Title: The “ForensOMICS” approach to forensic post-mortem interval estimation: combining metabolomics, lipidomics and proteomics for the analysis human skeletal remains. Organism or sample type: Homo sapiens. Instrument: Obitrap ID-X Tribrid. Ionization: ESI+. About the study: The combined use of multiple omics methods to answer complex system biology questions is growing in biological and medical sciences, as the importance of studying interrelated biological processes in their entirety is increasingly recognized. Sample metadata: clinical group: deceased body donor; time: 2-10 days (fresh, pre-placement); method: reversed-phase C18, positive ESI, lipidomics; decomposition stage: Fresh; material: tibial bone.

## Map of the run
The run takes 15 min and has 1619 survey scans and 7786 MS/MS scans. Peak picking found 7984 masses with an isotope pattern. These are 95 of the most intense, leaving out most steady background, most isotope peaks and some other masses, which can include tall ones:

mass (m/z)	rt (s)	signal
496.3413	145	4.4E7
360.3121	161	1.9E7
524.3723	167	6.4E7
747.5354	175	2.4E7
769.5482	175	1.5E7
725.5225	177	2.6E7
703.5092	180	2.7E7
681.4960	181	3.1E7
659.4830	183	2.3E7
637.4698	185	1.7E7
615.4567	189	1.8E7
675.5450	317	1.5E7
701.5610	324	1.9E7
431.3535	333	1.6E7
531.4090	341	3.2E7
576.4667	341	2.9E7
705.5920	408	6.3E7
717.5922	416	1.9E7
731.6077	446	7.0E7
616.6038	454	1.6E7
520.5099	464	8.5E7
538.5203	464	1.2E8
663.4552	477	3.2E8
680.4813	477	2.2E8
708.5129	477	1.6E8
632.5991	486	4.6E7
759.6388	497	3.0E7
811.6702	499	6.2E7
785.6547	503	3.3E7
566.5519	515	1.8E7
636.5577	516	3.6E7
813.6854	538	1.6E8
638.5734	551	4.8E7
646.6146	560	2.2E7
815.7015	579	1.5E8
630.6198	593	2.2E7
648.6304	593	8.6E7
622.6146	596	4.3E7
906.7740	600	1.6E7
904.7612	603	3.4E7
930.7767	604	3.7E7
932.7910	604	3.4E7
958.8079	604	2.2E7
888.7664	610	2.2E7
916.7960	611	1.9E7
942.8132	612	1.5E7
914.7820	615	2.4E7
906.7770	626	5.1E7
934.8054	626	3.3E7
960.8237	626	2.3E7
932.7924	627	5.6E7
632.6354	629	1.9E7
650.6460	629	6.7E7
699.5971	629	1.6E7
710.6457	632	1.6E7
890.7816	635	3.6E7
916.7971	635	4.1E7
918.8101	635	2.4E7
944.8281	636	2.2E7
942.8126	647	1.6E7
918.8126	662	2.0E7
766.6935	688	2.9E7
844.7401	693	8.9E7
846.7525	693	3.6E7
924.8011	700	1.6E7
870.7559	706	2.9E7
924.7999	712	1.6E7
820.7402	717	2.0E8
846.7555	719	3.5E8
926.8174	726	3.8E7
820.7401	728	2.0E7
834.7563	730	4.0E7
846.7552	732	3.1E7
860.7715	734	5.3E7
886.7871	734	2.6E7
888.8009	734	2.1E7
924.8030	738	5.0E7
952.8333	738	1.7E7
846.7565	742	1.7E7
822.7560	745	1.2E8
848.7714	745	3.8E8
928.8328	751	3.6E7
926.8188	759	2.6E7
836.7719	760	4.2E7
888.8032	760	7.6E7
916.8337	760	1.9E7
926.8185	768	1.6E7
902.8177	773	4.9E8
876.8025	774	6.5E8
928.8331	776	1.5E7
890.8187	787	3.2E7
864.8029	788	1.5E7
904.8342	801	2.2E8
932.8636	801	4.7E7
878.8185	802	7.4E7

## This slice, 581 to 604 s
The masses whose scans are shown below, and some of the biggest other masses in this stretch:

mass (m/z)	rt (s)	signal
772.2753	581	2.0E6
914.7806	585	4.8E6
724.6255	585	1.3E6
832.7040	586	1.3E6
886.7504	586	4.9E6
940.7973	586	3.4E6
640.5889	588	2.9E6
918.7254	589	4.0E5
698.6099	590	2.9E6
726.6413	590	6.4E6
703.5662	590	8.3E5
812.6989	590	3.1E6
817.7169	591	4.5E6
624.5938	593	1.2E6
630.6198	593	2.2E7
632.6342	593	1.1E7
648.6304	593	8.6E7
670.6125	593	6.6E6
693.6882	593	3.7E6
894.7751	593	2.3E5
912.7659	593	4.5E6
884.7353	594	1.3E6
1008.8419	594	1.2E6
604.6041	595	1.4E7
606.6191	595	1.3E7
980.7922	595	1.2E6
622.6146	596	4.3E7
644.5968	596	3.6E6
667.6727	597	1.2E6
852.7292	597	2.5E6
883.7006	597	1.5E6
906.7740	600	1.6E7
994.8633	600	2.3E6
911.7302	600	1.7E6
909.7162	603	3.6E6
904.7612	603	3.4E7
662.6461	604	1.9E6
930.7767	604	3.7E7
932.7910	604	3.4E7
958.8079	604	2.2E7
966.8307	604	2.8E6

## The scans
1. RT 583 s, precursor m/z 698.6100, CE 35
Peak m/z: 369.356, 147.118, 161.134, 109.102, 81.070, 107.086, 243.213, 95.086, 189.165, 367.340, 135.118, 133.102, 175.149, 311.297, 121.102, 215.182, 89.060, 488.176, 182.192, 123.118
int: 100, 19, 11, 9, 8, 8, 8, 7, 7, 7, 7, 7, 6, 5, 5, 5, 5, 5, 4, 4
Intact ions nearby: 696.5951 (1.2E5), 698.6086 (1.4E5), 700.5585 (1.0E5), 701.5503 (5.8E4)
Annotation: Ion formula probably C45H80NO4+. This scan alone may not settle the call. Some main peaks are unassigned, so the spectrum may be mixed.

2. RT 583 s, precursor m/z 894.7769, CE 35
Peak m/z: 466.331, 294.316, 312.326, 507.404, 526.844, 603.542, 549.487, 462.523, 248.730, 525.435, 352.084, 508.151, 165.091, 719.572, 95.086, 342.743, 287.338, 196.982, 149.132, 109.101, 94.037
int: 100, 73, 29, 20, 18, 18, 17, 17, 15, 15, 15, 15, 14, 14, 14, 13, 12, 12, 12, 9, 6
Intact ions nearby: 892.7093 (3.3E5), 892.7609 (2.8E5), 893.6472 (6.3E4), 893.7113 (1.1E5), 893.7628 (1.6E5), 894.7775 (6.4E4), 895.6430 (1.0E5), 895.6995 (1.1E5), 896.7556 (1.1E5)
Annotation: Ion formula probably C54H104NO8+. This scan alone may not settle the call.
Peak formulas, by exact mass:
  95.086: C7H11+
  109.101: C8H13+
  149.132: C11H17+
  165.091: C10H13O2+
  294.316: C20H40N+
  312.326: C20H42NO+
  466.331: C30H44NO3+
  507.404: C31H55O5+
  549.487: C35H65O4+

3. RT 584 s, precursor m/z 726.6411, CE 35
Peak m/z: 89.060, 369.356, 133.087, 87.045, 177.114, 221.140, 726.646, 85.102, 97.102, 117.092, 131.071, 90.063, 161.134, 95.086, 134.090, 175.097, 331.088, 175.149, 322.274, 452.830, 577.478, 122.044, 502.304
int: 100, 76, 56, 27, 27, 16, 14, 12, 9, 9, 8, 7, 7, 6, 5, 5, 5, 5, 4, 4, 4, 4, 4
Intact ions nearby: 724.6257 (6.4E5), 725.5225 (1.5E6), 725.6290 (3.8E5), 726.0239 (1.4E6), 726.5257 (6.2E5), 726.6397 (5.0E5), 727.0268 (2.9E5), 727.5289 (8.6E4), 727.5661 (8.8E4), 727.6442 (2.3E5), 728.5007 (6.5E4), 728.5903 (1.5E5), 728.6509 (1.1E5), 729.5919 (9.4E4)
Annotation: Small ions: 97.102 C7H13+, 95.086 C7H11+, 89.060 C4H9O2+, 87.045 C4H7O2+. No confident formula. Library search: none. The spectrum may be mixed.

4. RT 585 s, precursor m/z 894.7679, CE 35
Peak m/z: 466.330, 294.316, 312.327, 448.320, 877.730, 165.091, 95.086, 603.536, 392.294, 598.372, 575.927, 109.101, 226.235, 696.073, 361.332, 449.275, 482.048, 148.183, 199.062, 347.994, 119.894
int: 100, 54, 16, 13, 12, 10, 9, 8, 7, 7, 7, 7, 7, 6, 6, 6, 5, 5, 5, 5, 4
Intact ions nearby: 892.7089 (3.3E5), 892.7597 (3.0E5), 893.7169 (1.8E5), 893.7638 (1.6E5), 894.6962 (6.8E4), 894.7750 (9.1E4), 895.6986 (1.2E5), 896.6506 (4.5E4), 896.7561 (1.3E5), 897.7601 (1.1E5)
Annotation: Small ions: 165.091 C10H13O2+, 109.101 C8H13+, 95.086 C7H11+. No confident formula. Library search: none.

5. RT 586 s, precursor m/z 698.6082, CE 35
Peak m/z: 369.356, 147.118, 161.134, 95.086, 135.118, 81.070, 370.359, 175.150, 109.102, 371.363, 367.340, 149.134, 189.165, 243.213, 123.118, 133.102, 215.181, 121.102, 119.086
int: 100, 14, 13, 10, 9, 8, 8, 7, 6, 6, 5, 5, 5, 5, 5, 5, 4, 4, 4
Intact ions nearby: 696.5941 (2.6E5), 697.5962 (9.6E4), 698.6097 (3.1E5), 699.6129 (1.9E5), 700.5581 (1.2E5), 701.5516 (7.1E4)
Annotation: Ion formula probably C45H80NO4+. This scan alone may not settle the call. Some main peaks are unassigned, so the spectrum may be mixed.

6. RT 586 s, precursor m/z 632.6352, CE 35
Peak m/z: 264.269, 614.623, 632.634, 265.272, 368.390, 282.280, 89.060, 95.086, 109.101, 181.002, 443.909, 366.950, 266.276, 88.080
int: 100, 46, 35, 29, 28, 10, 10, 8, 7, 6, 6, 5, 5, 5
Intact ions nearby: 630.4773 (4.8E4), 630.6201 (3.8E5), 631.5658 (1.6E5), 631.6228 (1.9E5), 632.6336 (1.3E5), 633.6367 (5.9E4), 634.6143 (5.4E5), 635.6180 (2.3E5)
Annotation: Composition C42H82NO2+; not identified further.
Peak formulas, by exact mass:
  95.086: C7H11+
  109.101: C8H13+
  264.269: C18H34N+
  282.280: C18H36NO+
  368.390: C24H50NO+
  614.623: C42H80NO+
  632.634: precursor

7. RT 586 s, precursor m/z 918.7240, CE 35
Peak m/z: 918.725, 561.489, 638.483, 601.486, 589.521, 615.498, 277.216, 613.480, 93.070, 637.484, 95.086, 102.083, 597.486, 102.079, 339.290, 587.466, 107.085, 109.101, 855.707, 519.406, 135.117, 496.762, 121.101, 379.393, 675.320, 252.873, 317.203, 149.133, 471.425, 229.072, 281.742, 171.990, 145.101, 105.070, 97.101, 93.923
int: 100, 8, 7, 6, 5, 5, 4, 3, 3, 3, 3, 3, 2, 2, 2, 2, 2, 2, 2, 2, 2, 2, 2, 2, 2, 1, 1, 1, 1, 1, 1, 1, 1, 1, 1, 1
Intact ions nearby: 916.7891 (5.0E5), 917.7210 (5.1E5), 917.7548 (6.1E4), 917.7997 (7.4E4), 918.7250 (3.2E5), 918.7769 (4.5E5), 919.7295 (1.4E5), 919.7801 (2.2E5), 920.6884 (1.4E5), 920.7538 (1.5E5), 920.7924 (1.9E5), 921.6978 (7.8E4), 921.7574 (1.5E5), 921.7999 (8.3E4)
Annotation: Small ions: 149.133 C11H17+, 145.101 C11H13+, 135.117 C10H15+, 121.101 C9H13+, 109.101 C8H13+, 107.085 C8H11+, 105.070 C8H9+, 97.101 C7H13+, 95.086 C7H11+, 93.070 C7H9+. No confident formula. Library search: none. The spectrum may be mixed.

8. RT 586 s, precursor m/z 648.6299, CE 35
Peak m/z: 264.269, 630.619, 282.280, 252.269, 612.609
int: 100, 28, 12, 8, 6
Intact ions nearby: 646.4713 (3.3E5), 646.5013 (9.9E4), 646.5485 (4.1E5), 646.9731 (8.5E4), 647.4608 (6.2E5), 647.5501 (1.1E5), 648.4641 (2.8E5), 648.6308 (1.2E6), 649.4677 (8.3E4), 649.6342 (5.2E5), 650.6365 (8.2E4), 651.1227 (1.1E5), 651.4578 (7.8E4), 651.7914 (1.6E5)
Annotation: [M+H]+ of Cer 18:1;O2/24:1, C42H81NO3 (rule-based lipid annotation).
Peak formulas, by exact mass:
  252.269: C17H34N+
  264.269: C18H34N+
  282.280: C18H36NO+
  612.609: C42H78NO+
  630.619: C42H80NO2+

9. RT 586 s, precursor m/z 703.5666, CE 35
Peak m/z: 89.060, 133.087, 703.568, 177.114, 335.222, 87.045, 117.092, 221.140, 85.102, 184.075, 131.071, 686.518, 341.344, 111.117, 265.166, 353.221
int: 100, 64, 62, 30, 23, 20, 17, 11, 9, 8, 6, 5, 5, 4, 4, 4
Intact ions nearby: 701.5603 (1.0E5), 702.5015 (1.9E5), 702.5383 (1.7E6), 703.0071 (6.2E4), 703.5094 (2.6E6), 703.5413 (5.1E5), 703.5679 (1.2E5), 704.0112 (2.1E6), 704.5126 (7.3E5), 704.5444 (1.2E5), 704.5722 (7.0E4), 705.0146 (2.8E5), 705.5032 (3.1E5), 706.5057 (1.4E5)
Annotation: Ion formula probably C42H80KO5+. This ion alone may not settle the call. The spectrum may be mixed.
Peak formulas, by exact mass:
  85.102: C6H13+
  87.045: C4H7O2+
  111.117: C8H15+
  117.092: C6H13O2+
  131.071: C6H11O3+
  703.568: precursor

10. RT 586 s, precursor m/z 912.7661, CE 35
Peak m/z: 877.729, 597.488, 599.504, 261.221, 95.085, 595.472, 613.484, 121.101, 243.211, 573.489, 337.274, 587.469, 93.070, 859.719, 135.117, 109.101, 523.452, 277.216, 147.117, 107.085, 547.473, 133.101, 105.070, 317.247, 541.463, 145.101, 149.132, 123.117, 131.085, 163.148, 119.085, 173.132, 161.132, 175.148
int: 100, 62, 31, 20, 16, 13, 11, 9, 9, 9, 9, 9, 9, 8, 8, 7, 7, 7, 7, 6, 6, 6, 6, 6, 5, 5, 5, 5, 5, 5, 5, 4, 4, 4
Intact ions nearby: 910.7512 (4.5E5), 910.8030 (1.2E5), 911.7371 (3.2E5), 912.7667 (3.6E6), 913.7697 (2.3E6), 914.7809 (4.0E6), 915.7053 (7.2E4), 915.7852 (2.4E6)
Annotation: Ion formula probably C57H102NO7+.
Peak formulas, by exact mass:
  93.070: C7H9+
  95.085: C7H11+
  105.070: C8H9+
  107.085: C8H11+
  109.101: C8H13+
  119.085: C9H11+
  121.101: C9H13+
  123.117: C9H15+
  131.085: C10H11+
  135.117: C10H15+
  145.101: C11H13+
  147.117: C11H15+
  149.132: C11H17+
  161.132: C12H17+
  163.148: C12H19+
  173.132: C13H17+
  175.148: C13H19+
  243.211: C18H27+
  261.221: C18H29O+
  277.216: C18H29O2+
  317.247: C21H33O2+
  337.274: C21H37O3+
  523.452: C36H59O2+
  541.463: C36H61O3+
  547.473: C35H63O4+
  573.489: C37H65O4+
  587.469: C37H63O5+
  595.472: C39H63O4+
  597.488: C39H65O4+
  599.504: C39H67O4+
  613.484: C39H65O5+
  859.719: C57H95O5+
  877.729: C57H97O6+

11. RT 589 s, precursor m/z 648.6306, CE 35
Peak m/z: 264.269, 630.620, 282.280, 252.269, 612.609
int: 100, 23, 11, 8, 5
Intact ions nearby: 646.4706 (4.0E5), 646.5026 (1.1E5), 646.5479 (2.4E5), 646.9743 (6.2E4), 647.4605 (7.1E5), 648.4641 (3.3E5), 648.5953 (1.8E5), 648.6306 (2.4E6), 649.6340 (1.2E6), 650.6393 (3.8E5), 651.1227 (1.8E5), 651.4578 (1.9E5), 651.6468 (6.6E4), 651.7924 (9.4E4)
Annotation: [M+H]+ of Cer 18:1;O2/24:1, C42H81NO3 (rule-based lipid annotation).
Peak formulas, by exact mass:
  252.269: C17H34N+
  264.269: C18H34N+
  282.280: C18H36NO+
  612.609: C42H78NO+
  630.620: C42H80NO2+

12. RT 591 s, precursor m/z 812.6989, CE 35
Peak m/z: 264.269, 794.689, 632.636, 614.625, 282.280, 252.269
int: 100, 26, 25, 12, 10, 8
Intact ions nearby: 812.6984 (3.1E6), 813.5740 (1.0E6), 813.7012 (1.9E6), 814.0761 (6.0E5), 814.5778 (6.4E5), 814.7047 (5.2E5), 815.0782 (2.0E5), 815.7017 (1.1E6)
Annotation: Lipid: HexCer 18:1;O2/24:0 (C48H93NO8, [M+H]+).
Peak formulas, by exact mass:
  252.269: C17H34N+
  264.269: C18H34N+
  282.280: C18H36NO+
  614.625: C42H80NO+
  632.636: C42H82NO2+
  794.689: C48H92NO7+

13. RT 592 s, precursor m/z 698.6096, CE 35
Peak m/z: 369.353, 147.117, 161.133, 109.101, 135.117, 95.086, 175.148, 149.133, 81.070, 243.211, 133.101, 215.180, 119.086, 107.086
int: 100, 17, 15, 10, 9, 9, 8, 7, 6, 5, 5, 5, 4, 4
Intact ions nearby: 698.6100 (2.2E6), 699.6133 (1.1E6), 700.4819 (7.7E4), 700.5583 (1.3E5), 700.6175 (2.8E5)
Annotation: C45H80NO4+; most likely C45H76O4 as [M+NH4]+. No structure assigned.
Peak formulas, by exact mass:
  81.070: C6H9+
  95.086: C7H11+
  107.086: C8H11+
  109.101: C8H13+
  119.086: C9H11+
  135.117: C10H15+
  147.117: C11H15+
  149.133: C11H17+
  161.133: C12H17+
  175.148: C13H19+
  215.180: C16H23+
  243.211: C18H27+
  369.353: C27H45+

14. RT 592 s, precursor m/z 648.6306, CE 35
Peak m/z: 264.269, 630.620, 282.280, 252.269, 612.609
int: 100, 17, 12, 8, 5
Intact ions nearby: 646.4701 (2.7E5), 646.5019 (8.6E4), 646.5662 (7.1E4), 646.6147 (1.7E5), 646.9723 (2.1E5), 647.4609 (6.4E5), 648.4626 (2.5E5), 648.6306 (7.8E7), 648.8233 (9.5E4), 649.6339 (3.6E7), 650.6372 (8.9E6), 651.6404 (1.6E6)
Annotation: Level 3: Cer 18:1;O2/24:1 | C42H81NO3 | [M+H]+. Double-bond positions are not determined.
Peak formulas, by exact mass:
  252.269: C17H34N+
  264.269: C18H34N+
  282.280: C18H36NO+
  612.609: C42H78NO+
  630.620: C42H80NO2+

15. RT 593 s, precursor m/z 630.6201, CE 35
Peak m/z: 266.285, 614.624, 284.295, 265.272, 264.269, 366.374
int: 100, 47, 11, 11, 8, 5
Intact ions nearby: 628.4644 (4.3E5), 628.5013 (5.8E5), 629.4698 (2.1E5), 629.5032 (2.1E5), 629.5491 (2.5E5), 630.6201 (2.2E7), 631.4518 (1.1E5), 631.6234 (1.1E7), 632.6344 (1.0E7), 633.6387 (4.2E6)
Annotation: Comes out with scan 8, whose fragments include this mass, so it may be a piece formed before the scan. From this scan alone: Composition C42H80NO2+; not identified further.
Peak formulas, by exact mass:
  264.269: C18H34N+
  266.285: C18H36N+
  284.295: C18H38NO+
  366.374: C24H48NO+

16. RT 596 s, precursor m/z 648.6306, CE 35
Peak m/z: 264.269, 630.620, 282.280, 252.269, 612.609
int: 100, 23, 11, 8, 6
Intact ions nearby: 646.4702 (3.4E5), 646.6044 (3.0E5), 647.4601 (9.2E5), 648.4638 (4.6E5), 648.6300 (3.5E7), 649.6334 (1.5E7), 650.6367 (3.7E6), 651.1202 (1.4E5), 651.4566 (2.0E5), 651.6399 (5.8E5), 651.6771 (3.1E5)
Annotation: The fragments point to ceramide: Cer 18:1;O2/24:1, C42H81NO3, [M+H]+.
Peak formulas, by exact mass:
  252.269: C17H34N+
  264.269: C18H34N+
  282.280: C18H36NO+
  612.609: C42H78NO+
  630.620: C42H80NO2+

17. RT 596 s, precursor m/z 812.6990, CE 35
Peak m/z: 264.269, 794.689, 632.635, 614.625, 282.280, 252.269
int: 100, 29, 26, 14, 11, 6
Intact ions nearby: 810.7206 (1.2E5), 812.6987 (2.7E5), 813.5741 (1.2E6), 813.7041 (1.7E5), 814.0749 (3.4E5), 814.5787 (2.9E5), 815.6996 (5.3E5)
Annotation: HexCer 18:1;O2/24:0, C48H93NO8, [M+H]+; hexosylceramide by its class-specific fragments.
Peak formulas, by exact mass:
  252.269: C17H34N+
  264.269: C18H34N+
  282.280: C18H36NO+
  614.625: C42H80NO+
  632.635: C42H82NO2+
  794.689: C48H92NO7+

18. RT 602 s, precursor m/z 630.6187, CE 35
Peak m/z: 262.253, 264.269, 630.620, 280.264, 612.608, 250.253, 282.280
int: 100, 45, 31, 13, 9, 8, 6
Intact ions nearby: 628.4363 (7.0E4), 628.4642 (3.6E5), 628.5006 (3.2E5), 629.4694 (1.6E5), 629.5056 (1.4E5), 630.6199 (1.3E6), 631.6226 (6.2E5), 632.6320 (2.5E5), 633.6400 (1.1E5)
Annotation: This mass peaks at the same time as that of scan 8, which has this ion among its fragments, so it may be a piece broken off in the ion source. From this scan alone: Composition C42H80NO2+; not identified further. Likely class: Fatty Acyls.
Peak formulas, by exact mass:
  250.253: C17H32N+
  262.253: C18H32N+
  264.269: C18H34N+
  280.264: C18H34NO+
  282.280: C18H36NO+
  612.608: C42H78NO+
  630.620: precursor

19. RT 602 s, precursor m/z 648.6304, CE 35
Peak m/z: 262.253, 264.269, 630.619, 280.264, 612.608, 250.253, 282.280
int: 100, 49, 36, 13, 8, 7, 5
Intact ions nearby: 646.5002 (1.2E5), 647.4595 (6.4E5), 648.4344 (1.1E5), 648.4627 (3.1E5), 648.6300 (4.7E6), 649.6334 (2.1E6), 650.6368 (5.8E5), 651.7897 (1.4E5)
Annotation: Lipid: Cer 42:2;O2 (C42H81NO3, [M+H]+).
Peak formulas, by exact mass:
  250.253: C17H32N+
  262.253: C18H32N+
  264.269: C18H34N+
  280.264: C18H34NO+
  282.280: C18H36NO+
  612.608: C42H78NO+
  630.619: C42H80NO2+

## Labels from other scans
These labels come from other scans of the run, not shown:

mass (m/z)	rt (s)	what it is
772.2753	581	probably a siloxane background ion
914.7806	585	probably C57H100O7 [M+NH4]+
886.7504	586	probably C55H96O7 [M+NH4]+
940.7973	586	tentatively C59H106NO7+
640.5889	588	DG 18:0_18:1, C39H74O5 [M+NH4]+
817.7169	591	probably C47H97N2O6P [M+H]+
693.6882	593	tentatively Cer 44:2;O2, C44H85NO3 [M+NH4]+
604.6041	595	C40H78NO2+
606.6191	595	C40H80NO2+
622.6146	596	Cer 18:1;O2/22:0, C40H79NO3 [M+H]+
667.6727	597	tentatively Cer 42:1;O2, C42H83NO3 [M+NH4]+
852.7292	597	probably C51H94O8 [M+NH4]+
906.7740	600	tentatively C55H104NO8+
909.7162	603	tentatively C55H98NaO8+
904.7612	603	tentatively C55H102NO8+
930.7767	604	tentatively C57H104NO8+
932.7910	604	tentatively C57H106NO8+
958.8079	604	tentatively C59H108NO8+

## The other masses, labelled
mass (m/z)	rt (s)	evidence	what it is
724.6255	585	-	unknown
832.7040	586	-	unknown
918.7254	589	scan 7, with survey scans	probably an isotope peak of 917.7208
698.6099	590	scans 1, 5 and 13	probably C45H76O4 [M+NH4]+
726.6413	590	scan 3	unknown
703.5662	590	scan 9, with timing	tentatively C42H80KO5+ (the spectrum may be mixed), though it may just be [M+Na]+ of the molecule that gives 698.6099 (C45H76O4)
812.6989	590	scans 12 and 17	HexCer 18:1;O2/24:0, C48H93NO8 [M+H]+
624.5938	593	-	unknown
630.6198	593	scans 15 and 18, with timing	C42H80NO2+, probably an in-source fragment of the molecule that gives 648.6304 (Cer 18:1;O2/24:1)
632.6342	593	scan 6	C42H82NO2+
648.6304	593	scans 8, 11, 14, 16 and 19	Cer 18:1;O2/24:1, C42H81NO3 [M+H]+
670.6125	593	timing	probably [M+Na]+ of the molecule that gives 648.6304 (Cer 18:1;O2/24:1)
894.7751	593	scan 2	tentatively C54H104NO8+
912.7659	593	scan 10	tentatively C57H102NO7+
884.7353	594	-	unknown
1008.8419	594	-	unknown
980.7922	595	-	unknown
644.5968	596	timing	probably [M+Na]+ of the molecule that gives 622.6146 (Cer 18:1;O2/22:0)
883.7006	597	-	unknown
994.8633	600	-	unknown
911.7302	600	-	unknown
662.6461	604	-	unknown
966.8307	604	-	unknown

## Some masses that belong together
- At 593 s, 3 masses probably come from one molecule, Cer 18:1;O2/24:1 (C42H81NO3): 648.6304 [M+H]+, 670.6125 [M+Na]+ and 630.6198 fragment.
- At 596 s, 2 masses probably come from one molecule, Cer 18:1;O2/22:0 (C40H79NO3): 622.6146 [M+H]+ and 644.5968 [M+Na]+.